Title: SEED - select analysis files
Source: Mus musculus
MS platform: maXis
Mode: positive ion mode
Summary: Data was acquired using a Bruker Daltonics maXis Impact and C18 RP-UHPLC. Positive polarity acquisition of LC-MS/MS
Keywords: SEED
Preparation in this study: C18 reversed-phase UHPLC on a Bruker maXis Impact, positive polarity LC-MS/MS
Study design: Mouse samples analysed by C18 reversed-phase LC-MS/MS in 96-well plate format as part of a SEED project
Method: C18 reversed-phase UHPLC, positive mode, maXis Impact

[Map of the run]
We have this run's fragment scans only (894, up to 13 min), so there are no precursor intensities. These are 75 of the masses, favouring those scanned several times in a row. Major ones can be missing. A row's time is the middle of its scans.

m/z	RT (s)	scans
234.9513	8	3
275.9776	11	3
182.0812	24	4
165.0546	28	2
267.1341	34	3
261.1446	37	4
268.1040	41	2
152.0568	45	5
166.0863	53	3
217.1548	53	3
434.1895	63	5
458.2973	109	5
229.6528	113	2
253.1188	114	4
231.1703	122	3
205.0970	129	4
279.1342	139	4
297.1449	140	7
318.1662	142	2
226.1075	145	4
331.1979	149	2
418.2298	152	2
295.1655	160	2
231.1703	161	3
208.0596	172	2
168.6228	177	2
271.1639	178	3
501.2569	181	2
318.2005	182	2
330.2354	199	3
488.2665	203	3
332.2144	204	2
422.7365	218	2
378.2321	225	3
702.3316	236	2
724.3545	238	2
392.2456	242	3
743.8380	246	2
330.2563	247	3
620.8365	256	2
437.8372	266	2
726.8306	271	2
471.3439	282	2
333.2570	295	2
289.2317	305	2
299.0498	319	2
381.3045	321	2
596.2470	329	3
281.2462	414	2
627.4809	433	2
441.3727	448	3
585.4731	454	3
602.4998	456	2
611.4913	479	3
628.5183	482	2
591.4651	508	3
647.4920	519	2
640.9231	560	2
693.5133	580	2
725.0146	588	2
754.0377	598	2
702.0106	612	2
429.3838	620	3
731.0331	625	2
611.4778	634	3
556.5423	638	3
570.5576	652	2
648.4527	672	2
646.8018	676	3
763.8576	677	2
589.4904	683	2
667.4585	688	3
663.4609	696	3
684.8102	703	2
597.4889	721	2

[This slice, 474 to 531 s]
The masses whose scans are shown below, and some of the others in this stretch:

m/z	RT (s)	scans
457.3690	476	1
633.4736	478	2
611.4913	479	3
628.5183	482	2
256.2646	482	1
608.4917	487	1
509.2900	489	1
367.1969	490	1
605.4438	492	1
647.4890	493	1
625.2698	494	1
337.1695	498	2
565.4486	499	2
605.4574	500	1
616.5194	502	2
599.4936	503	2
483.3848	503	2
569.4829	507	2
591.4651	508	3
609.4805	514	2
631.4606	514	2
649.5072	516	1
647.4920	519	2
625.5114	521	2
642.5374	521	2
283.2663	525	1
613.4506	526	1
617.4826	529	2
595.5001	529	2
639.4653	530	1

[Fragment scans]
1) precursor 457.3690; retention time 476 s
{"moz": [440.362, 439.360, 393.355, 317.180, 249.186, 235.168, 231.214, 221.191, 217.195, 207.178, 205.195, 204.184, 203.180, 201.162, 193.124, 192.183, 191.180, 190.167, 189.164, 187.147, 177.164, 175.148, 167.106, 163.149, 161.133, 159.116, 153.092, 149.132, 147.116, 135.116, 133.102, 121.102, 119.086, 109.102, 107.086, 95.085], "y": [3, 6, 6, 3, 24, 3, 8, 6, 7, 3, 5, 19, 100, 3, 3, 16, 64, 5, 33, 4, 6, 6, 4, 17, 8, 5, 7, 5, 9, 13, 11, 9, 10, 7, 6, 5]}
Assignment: Tentatively Oleanolic acid, CC1(C)CCC2(C(=O)O)CCC3(C)C(=CCC4C5(C)CCC(O)C(C)(C)C5CCC43C)C2C1 or a related isomer (C30H48O3, [M+H]+). Class: Prenol lipids.
Candidates for C30H48O3 [M+H]+, with the chance of each:
Oleanolic acid, CC1(C)CCC2(C(=O)O)CCC3(C)C(=CCC4C5(C)CCC(O)C(C)(C)C5CCC43C)C2C1, p=0.21
Ursolic acid, CC1CCC2(C(=O)O)CCC3(C)C(=CCC4C5(C)CCC(O)C(C)(C)C5CCC43C)C2C1C, p=0.12
Katonic acid, CC1(C(=O)O)CCC2(C)CCC3(C)C(=CCC4C5(C)CCC(O)C(C)(C)C5CCC43C)C2C1, p=0.07
Ursolic acid (Malol), CC1CC(C(=O)O)C2CCC3(C)C(=CCC4C5(C)CCC(O)C(C)(C)C5CCC43C)C2C1C, p=0.05
Oleanolic Acid (Caryophyllin), CC1(C)CC(C(=O)O)C2CCC3(C)C(=CCC4C5(C)CCC(O)C(C)(C)C5CCC43C)C2C1, p=0.05
something else, p=0.50

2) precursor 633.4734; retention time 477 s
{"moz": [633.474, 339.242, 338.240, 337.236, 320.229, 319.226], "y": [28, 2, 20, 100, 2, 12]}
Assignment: C36H66NaO7+; most likely C36H66O7 as [M+Na]+. No structure assigned.
Candidates for C36H66O7 [M+Na]+, with the chance of each:
CCCCCC=CCC(O)C(O)CCCCCCCC(=O)OC(CCCCCCCC(=O)O)C(O)CC=CCCCCC (in silico), p=0.06
CCCCCC=CCC(O)C(O)CCCCCCCC(=O)OC(CC=CCCCCC)C(O)CCCCCCCC(=O)O (in silico), p=0.03
CCCCCCC(O)CC=CCCCCCCC(O)C(=O)OC(CCCCCCC=CCC(O)CCCCCC)C(=O)O (in silico), p=0.03
something else, p=0.88

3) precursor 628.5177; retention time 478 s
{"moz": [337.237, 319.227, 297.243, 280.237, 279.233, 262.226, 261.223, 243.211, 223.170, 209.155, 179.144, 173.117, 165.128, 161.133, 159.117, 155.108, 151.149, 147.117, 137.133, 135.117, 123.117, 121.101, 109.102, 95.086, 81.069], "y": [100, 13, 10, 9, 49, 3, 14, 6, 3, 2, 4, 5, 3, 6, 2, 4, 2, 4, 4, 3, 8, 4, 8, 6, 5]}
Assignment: Comes out with scan 2, and together they fit one molecule, C36H66O7, as [M+Na]+ there and [M+NH4]+ here. So this ion is probably C36H70NO7+.

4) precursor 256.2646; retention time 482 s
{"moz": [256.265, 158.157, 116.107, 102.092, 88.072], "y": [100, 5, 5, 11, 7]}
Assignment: C16H34NO+; most likely C16H33NO as [M+H]+. No structure assigned.

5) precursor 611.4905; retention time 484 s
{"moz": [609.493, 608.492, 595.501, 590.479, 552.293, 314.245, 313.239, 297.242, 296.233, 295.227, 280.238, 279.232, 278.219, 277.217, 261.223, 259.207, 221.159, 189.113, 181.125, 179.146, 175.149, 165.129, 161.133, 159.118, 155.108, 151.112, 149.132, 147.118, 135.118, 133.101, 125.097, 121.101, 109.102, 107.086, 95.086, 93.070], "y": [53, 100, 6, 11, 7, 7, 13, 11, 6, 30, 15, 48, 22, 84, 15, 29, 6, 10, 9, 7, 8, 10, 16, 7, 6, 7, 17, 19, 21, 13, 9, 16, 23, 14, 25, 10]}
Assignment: Elutes with scan 2, and together they fit one molecule, C36H66O7, as [M+Na]+ there and [M+H]+ here. Going by this scan only: Low-mass fragments fit 161.133 C12H17+, 135.118 C10H15+, 121.101 C9H13+, 109.102 C8H13+, 95.086 C7H11+.

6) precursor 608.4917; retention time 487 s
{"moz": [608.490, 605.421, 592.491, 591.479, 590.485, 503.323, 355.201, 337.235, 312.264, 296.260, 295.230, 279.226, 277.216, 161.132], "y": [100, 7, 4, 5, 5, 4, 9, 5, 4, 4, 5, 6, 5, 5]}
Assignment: Best ion formula, uncertain: C36H66NO6+. This scan alone may not settle the call.

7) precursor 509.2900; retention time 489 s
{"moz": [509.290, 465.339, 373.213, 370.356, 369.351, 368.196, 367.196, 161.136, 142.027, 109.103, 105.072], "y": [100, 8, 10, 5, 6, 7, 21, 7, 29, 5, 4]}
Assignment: Best ion formula, uncertain: C29H42NaO6+. This ion alone may not settle the call.

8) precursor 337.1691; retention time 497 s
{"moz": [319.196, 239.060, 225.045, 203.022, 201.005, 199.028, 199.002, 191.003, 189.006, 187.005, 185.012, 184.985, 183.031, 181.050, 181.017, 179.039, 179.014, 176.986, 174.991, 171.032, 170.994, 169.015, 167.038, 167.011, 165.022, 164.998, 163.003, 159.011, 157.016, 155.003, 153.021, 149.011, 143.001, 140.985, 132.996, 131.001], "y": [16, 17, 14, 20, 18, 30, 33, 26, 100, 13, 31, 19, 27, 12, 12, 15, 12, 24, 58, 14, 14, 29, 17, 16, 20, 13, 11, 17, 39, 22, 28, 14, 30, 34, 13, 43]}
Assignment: Reads as metal adduct ion.

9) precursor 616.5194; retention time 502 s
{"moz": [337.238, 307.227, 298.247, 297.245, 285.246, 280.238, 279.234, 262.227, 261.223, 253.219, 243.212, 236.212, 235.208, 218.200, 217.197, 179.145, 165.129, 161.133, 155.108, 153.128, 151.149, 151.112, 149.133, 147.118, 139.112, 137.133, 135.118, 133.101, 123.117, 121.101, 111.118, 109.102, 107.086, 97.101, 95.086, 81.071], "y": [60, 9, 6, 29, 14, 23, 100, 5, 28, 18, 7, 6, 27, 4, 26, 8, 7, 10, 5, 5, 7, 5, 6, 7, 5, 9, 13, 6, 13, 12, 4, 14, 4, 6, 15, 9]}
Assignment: Best ion formula, uncertain: C35H70NO7+.

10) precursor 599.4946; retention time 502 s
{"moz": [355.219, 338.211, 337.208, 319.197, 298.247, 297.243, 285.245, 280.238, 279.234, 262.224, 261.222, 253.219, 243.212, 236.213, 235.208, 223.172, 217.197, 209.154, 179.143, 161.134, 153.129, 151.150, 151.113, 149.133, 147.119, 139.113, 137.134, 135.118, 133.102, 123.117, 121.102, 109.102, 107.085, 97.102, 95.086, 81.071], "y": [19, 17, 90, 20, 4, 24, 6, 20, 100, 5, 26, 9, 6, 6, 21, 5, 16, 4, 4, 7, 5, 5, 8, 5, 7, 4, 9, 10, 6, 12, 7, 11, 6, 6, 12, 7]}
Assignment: Low-mass fragments fit 123.117 C9H15+, 121.102 C9H13+, 109.102 C8H13+, 107.085 C8H11+, 95.086 C7H11+.

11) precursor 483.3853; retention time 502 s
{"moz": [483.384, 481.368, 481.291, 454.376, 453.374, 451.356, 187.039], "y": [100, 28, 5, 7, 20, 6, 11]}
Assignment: Neutral losses: CH2O to 453.374, CH4O to 451.356. Candidate ion formulas, none certain: C29H55O3S+ 0.57; C32H51O3+ 0.31. If right, neutral C29H54O3S, [M+H]+.

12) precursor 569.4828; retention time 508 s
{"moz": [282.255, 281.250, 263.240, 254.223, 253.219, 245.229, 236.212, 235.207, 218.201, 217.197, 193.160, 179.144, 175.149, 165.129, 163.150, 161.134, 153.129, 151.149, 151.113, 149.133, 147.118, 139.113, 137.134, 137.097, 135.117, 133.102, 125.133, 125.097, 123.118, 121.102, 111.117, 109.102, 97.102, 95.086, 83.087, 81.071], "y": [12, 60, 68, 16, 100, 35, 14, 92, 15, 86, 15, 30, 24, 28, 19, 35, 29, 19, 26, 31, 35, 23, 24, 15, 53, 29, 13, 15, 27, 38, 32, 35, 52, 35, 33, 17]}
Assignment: Low-mass fragments fit 135.117 C10H15+, 121.102 C9H13+, 109.102 C8H13+, 97.102 C7H13+, 95.086 C7H11+.

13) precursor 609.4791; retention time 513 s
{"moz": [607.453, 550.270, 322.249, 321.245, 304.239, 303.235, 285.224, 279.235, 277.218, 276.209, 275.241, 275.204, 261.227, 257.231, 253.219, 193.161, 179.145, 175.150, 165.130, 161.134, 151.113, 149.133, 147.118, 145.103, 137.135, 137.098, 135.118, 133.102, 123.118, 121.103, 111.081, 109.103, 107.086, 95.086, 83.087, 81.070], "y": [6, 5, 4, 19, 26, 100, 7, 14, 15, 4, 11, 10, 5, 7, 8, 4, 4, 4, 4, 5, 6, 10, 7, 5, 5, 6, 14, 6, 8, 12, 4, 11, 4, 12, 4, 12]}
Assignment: Low-mass fragments fit 149.133 C11H17+, 95.086 C7H11+, 81.070 C6H9+.

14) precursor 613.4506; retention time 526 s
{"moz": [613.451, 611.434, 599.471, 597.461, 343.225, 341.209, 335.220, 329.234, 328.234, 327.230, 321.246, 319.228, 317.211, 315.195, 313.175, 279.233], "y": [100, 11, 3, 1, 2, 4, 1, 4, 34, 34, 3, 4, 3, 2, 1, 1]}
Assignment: Candidate ion formulas, none certain: C32H61N4O7+ 0.09.

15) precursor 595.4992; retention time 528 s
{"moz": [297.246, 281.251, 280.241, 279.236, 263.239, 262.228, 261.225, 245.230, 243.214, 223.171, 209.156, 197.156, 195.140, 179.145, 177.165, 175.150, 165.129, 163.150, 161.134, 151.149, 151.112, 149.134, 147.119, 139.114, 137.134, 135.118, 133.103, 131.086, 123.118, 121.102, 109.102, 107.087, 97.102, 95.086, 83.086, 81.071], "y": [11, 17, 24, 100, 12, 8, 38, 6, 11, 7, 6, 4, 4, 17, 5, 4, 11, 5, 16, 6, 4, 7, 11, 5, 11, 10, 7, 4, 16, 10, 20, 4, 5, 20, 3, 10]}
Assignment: Low-mass fragments fit 151.149 C11H19+, 95.086 C7H11+, 81.071 C6H9+.

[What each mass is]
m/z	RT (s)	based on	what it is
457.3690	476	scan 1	tentatively Oleanolic acid or an isomer, C30H48O3 [M+H]+
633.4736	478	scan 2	probably C36H66O7 [M+Na]+
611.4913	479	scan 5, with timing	probably [M+H]+ of the molecule that gives 633.4736 (C36H66O7)
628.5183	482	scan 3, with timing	probably [M+NH4]+ of the molecule that gives 633.4736 (C36H66O7)
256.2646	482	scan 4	probably C16H33NO [M+H]+
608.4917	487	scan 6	tentatively C36H66NO6+
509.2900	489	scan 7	tentatively C29H42NaO6+
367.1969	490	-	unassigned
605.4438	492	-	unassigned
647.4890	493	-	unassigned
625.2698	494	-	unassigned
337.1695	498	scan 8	probably a metal adduct ion
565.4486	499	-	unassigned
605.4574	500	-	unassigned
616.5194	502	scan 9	tentatively C35H70NO7+
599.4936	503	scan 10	unassigned
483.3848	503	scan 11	unassigned
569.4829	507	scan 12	unassigned
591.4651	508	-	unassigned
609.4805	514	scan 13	unassigned
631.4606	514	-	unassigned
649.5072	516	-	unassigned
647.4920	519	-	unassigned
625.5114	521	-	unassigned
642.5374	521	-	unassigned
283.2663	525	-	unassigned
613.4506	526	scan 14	unassigned
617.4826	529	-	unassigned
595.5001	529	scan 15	unassigned
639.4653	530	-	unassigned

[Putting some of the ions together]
- At 478 s, 3 masses probably come from one molecule, C36H66O7: 633.4736 [M+Na]+, 611.4913 [M+H]+ and 628.5183 [M+NH4]+.